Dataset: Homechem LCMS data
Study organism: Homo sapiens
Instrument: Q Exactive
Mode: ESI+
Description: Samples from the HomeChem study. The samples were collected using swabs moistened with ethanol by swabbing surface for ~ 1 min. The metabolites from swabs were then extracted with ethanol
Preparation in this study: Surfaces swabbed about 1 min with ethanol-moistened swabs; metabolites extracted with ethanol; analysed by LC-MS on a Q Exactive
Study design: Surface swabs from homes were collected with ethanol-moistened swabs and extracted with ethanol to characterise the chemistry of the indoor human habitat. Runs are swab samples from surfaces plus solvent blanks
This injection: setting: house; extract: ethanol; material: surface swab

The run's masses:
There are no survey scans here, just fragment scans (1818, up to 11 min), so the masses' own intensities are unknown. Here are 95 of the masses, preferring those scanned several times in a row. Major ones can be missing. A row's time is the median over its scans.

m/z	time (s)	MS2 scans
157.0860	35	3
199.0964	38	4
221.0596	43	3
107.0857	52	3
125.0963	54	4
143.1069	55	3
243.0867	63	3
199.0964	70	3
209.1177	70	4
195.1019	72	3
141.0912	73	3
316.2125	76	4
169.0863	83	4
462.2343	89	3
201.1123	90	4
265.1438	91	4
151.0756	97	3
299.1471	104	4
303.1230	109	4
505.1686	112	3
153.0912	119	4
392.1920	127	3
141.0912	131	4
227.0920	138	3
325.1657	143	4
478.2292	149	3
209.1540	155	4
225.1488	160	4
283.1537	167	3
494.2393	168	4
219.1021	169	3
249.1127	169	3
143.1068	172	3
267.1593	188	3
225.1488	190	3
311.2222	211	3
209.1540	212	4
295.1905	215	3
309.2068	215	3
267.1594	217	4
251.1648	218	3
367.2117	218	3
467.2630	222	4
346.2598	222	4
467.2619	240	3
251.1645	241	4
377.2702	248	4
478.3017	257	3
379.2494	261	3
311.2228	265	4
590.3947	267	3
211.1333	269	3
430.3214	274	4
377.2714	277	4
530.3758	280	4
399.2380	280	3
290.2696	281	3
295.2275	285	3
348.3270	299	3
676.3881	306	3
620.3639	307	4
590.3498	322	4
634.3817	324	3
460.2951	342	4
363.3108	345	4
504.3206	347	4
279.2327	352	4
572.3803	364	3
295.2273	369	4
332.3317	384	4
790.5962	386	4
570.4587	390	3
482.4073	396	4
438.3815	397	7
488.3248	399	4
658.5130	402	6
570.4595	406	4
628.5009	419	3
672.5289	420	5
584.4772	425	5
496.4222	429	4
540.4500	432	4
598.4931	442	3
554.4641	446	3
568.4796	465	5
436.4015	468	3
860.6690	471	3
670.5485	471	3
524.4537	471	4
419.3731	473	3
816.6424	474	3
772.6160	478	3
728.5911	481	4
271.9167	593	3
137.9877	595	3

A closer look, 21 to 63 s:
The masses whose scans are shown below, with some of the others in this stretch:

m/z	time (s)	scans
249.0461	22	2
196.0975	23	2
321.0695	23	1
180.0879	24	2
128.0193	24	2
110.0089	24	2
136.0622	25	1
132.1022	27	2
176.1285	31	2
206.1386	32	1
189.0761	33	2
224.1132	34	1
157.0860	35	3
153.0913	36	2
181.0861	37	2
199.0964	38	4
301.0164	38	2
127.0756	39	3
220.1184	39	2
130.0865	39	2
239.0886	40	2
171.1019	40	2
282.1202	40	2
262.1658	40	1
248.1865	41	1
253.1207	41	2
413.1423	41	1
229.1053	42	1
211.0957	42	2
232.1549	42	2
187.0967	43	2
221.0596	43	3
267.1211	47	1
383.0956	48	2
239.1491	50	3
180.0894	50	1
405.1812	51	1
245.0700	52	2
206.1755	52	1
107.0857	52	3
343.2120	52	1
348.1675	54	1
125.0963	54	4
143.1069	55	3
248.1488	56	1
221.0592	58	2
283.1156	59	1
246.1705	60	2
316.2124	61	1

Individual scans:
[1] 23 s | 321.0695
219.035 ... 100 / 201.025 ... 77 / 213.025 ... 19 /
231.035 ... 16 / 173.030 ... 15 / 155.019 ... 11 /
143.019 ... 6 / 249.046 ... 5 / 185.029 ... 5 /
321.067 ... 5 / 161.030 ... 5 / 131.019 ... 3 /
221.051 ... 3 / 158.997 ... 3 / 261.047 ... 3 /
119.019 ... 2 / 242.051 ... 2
Ion formula probably C12H14N2NaO7+. This ion alone may not settle the call.

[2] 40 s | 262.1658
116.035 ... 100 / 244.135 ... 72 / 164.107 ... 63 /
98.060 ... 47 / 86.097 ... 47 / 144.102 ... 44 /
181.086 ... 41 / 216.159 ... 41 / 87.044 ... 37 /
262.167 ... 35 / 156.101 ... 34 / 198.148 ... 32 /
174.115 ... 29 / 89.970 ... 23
Ion formula probably C12H24NO5+.
Peak formulas, by exact mass: 86.097 C5H12N+ | 87.044 C4H7O2+ | 98.060 C5H8NO+ | 116.035 C4H6NO3+ | 144.102 C7H14NO2+ | 156.101 C8H14NO2+ | 164.107 C10H14NO+ | 181.086 C10H13O3+ | 216.159 C11H22NO3+ (loss of CH2O2) | 262.167 C12H24NO5+ (precursor)

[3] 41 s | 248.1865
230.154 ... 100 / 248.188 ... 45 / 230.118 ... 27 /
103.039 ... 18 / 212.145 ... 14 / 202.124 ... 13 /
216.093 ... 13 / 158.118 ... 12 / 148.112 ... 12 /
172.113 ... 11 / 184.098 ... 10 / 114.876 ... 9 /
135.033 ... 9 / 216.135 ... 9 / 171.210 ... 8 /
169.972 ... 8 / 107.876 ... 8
Ion formula probably C12H26NO4+. A better scan would help confirm this.

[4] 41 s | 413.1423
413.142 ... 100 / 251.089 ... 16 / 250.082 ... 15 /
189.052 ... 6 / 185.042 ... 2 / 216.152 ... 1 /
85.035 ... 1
[M+Na]+ of C17H26O10; a weak lead is COc1cc(CC(O)CO)cc(OC)c1OC1OC(CO)C(O)C(O)C1O or something close to it.
Peak formulas, by exact mass: 185.042 C6H10NaO5+ | 189.052 C9H10NaO3+ | 250.082 C11H15NaO5+• | 251.089 C11H16NaO5+ | 413.142 C17H26NaO10+ (precursor)

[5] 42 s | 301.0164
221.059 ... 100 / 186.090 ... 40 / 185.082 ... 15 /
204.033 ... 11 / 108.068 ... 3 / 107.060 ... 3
Ranked ion formulas (unconfirmed): C10H10ClN4O3S+, score 0.38. Mass differences fit SO3 to 221.059.

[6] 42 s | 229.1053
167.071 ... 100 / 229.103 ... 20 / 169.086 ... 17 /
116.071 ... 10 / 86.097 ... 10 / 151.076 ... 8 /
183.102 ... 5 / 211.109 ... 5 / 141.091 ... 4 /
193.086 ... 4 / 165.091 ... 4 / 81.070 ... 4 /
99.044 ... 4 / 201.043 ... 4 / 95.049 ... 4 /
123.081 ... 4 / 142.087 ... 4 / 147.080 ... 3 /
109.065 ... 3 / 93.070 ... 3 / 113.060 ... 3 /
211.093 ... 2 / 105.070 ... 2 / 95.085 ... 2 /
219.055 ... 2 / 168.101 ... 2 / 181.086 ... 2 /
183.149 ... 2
Ion formula probably C9H18NaO5+. This ion alone may not settle the call.

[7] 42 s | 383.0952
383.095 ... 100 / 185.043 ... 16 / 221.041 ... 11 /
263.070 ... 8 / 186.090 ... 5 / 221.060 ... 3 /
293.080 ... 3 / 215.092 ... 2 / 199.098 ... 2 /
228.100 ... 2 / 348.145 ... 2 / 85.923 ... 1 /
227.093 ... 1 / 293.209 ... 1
Ion formula C15H20NaO10+; adduct and structure open. A better scan would help confirm this.

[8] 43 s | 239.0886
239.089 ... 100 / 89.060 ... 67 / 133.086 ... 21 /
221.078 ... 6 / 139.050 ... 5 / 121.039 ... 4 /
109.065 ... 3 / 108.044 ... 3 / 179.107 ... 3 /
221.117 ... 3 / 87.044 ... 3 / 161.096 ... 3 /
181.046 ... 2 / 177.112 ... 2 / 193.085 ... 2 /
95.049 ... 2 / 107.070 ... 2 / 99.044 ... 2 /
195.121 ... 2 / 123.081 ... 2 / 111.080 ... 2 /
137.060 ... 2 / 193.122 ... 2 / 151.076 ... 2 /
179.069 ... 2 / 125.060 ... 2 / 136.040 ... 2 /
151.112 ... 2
C10H16NaO5+; most likely C10H16O5 as [M+Na]+. No structure assigned.
Peak formulas, by exact mass: 89.060 C4H9O2+ | 109.065 C7H9O+ | 133.086 C6H13O3+ | 221.078 C10H14NaO4+ (loss of H2O) | 239.089 C10H16NaO5+ (precursor)

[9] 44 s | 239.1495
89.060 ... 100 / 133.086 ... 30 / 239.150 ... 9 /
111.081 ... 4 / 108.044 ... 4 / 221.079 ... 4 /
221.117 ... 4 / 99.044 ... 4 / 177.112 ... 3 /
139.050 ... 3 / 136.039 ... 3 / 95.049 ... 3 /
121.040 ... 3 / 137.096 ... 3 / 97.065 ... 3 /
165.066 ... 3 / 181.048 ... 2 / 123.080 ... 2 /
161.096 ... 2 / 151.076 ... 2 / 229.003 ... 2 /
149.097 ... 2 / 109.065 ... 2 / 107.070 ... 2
[M+H]+ of C10H22O6; best candidate, uncertain: pentaethylene glycol, OCCOCCOCCOCCOCCO. Likely class: Organooxygen compounds.
Candidates for C10H22O6 [M+H]+, with the chance of each: 52% pentaethylene glycol, OCCOCCOCCOCCOCCO | 48% none of these
Peak formulas, by exact mass: 89.060 C4H9O2+ | 111.081 C7H11O+ | 133.086 C6H13O3+ | 239.150 C10H23O6+ (precursor)

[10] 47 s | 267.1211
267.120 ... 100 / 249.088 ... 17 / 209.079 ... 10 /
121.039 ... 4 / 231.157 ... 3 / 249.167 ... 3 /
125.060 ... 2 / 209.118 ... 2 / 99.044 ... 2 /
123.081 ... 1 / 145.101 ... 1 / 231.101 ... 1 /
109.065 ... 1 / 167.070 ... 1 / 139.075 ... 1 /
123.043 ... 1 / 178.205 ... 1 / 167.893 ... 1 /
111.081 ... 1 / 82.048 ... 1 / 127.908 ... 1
Ion formula probably C12H20NaO5+. A better scan would help confirm this.

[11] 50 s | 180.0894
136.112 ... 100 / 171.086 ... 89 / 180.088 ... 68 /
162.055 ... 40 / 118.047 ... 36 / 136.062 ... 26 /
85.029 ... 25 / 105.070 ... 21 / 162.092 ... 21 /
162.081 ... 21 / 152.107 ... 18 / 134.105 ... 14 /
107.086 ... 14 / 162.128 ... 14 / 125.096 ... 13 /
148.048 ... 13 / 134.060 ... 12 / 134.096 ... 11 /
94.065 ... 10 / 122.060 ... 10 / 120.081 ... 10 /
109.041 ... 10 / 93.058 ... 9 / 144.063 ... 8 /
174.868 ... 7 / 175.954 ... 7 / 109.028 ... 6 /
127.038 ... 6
Small ions: 136.062 C5H6N5+, 122.060 C7H8NO+, 120.081 C8H10N+, 107.086 C8H11+, 105.070 C8H9+. Often a marker: 136.062 (protonated adenine); isomers are possible.

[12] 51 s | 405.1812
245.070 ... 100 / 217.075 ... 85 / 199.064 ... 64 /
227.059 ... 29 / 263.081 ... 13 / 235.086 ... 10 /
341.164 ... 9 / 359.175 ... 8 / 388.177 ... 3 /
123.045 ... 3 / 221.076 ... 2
Ranked ion formulas (unconfirmed): C16H29N4O6S+, score 0.32; C15H35O8P2+, score 0.10.

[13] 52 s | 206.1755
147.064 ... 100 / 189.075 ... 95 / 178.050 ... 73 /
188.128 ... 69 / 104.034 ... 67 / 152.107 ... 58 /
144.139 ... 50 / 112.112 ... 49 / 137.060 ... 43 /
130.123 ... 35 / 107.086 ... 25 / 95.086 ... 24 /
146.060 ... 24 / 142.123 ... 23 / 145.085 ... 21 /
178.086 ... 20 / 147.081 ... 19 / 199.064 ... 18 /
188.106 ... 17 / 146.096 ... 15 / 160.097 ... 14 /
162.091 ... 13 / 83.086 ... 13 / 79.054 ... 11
Ion formula probably C10H24NO3+.

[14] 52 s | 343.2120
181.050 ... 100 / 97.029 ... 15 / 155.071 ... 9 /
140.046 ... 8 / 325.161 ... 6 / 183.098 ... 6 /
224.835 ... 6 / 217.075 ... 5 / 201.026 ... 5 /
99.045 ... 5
Ion formula probably C18H31O6+. The call may need more than this one scan.
Peak formulas, by exact mass: 97.029 C5H5O2+ | 99.045 C5H7O2+ | 155.071 C8H11O3+ | 181.050 C9H9O4+

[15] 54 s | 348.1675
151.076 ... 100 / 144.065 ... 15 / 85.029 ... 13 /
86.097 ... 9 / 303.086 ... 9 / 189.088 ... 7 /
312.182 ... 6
[M+NH4]+ of C15H22O8; a weak lead is COc1cc(CCO)ccc1OC1OC(CO)C(O)C(O)C1O or something close to it.
Peak formulas, by exact mass: 85.029 C4H5O2+ | 151.076 C9H11O2+

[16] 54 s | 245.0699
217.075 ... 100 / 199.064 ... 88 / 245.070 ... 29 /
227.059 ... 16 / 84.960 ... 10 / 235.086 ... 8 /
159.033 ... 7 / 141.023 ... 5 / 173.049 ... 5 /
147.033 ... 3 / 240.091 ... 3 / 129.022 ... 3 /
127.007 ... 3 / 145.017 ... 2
Likely metal adduct ion.

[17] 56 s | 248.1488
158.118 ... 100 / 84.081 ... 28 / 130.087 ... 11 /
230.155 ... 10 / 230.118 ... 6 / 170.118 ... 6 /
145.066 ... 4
Ion formula probably C11H22NO5+. A better scan would help confirm this.
Peak formulas, by exact mass: 84.081 C5H10N+ | 130.087 C6H12NO2+ | 158.118 C8H16NO2+ (loss of C3H6O3) | 170.118 C9H16NO2+ (loss of C2H6O3)

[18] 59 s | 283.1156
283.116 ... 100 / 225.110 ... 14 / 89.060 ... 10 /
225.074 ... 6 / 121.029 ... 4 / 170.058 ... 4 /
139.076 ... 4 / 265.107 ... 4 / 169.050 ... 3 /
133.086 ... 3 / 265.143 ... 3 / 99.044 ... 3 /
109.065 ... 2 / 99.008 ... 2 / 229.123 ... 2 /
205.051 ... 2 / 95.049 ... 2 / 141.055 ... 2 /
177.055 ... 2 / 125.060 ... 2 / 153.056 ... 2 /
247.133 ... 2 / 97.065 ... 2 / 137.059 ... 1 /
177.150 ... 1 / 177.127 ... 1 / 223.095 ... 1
C12H20NaO6+; most likely C12H20O6 as [M+Na]+. No structure assigned.
Candidates for C12H20O6 [M+Na]+, with the chance of each: 4% CC1(C)OC2C(O)C3OC(C)(C)OC3C(O)C2O1 | 4% CC1(C)OCC(C2OC(O)C3OC(C)(C)OC32)O1 | 3% CC1(C)OCC(C2OC(O)C3(O)C(C)(C)C23O)O1 | 89% none of these
Peak formulas, by exact mass: 89.060 C4H9O2+ | 95.049 C6H7O+ | 97.065 C6H9O+ | 99.008 C4H3O3+ | 99.044 C5H7O2+ | 109.065 C7H9O+ | 121.029 C7H5O2+ | 125.060 C7H9O2+ | 133.086 C6H13O3+ | 137.059 C8H9O2+ | 139.076 C8H11O2+ | 141.055 C7H9O3+ | 153.056 C8H9O3+ | 169.050 C8H9O4+ | 170.058 C8H10O4+• | 177.055 C10H9O3+ | 223.095 C10H16NaO4+ (loss of C2H4O2) | 225.074 C9H14NaO5+ (loss of C3H6O) | 225.110 C10H18NaO4+ (loss of C2H2O2) | 283.116 C12H20NaO6+ (precursor)

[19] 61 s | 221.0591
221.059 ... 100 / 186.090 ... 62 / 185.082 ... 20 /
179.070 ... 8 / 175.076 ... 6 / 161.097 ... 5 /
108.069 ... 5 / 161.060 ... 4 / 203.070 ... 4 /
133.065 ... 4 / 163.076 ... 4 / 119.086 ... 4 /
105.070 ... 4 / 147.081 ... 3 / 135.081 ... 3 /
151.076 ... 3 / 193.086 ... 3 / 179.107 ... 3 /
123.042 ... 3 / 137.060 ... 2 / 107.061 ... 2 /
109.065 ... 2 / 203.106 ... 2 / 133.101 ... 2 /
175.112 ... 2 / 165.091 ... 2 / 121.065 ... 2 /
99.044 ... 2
C10H10ClN4+; most likely C10H9ClN4 as [M+H]+. No structure assigned. A better scan would help confirm this.
Peak formulas, by exact mass: 105.070 C8H9+ | 185.082 C10H9N4+ (loss of HCl) | 186.090 C10H10N4+• | 221.059 C10H10ClN4+ (precursor)

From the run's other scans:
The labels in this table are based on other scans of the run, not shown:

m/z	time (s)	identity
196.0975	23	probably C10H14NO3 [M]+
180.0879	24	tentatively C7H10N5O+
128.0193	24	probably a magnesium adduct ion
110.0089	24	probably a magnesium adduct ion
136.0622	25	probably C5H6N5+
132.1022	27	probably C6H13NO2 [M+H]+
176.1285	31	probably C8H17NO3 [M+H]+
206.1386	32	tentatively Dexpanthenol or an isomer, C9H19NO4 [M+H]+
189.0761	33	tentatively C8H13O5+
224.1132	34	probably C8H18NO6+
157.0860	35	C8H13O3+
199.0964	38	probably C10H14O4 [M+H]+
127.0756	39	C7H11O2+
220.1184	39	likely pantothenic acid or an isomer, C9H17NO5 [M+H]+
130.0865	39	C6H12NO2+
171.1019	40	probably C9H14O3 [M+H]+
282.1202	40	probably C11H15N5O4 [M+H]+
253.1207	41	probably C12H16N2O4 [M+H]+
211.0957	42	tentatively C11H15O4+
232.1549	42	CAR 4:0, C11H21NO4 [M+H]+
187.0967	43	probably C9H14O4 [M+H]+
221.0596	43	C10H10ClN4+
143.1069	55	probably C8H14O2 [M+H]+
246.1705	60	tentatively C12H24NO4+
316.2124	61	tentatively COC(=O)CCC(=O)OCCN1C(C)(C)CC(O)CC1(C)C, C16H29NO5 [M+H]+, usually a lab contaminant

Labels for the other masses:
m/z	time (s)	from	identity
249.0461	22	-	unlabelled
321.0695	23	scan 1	tentatively C12H14N2NaO7+
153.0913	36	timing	probably [M+H-H2O]+ of the molecule that gives 171.1019 (C9H14O3)
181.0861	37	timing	probably [M+H-H2O]+ of the molecule that gives 199.0964 (C10H14O4)
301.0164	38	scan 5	unlabelled
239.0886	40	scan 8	probably C10H16O5 [M+Na]+
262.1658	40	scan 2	tentatively C12H24NO5+
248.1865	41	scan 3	tentatively C12H26NO4+
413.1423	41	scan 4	tentatively COc1cc(CC(O)CO)cc(OC)c1OC1OC(CO)C(O)C(O)C1O or an isomer, C17H26O10 [M+Na]+
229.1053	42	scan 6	tentatively C9H18NaO5+
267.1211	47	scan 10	tentatively C12H20NaO5+
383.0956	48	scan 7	probably C15H20NaO10+
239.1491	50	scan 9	tentatively pentaethylene glycol, C10H22O6 [M+H]+, usually a lab contaminant
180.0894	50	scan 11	unlabelled
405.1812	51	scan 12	unlabelled
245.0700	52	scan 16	probably a metal adduct ion
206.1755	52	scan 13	tentatively C10H24NO3+
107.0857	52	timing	probably [M+H-2H2O]+ of the molecule that gives 143.1069 (C8H14O2)
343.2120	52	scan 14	tentatively C18H31O6+
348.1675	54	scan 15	tentatively COc1cc(CCO)ccc1OC1OC(CO)C(O)C(O)C1O or an isomer, C15H22O8 [M+NH4]+
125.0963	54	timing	probably [M+H-H2O]+ of the molecule that gives 143.1069 (C8H14O2)
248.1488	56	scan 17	tentatively C11H22NO5+
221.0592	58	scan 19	probably C10H9ClN4 [M+H]+
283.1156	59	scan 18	probably C12H20O6 [M+Na]+

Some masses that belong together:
- At 38 s, 2 masses probably come from one molecule, C10H14O4: 199.0964 [M+H]+ and 181.0861 [M+H-H2O]+.
- At 40 s, 2 masses probably come from one molecule, C9H14O3: 171.1019 [M+H]+ and 153.0913 [M+H-H2O]+.
- At 55 s, 3 masses probably come from one molecule, C8H14O2: 143.1069 [M+H]+, 125.0963 [M+H-H2O]+ and 107.0857 [M+H-2H2O]+.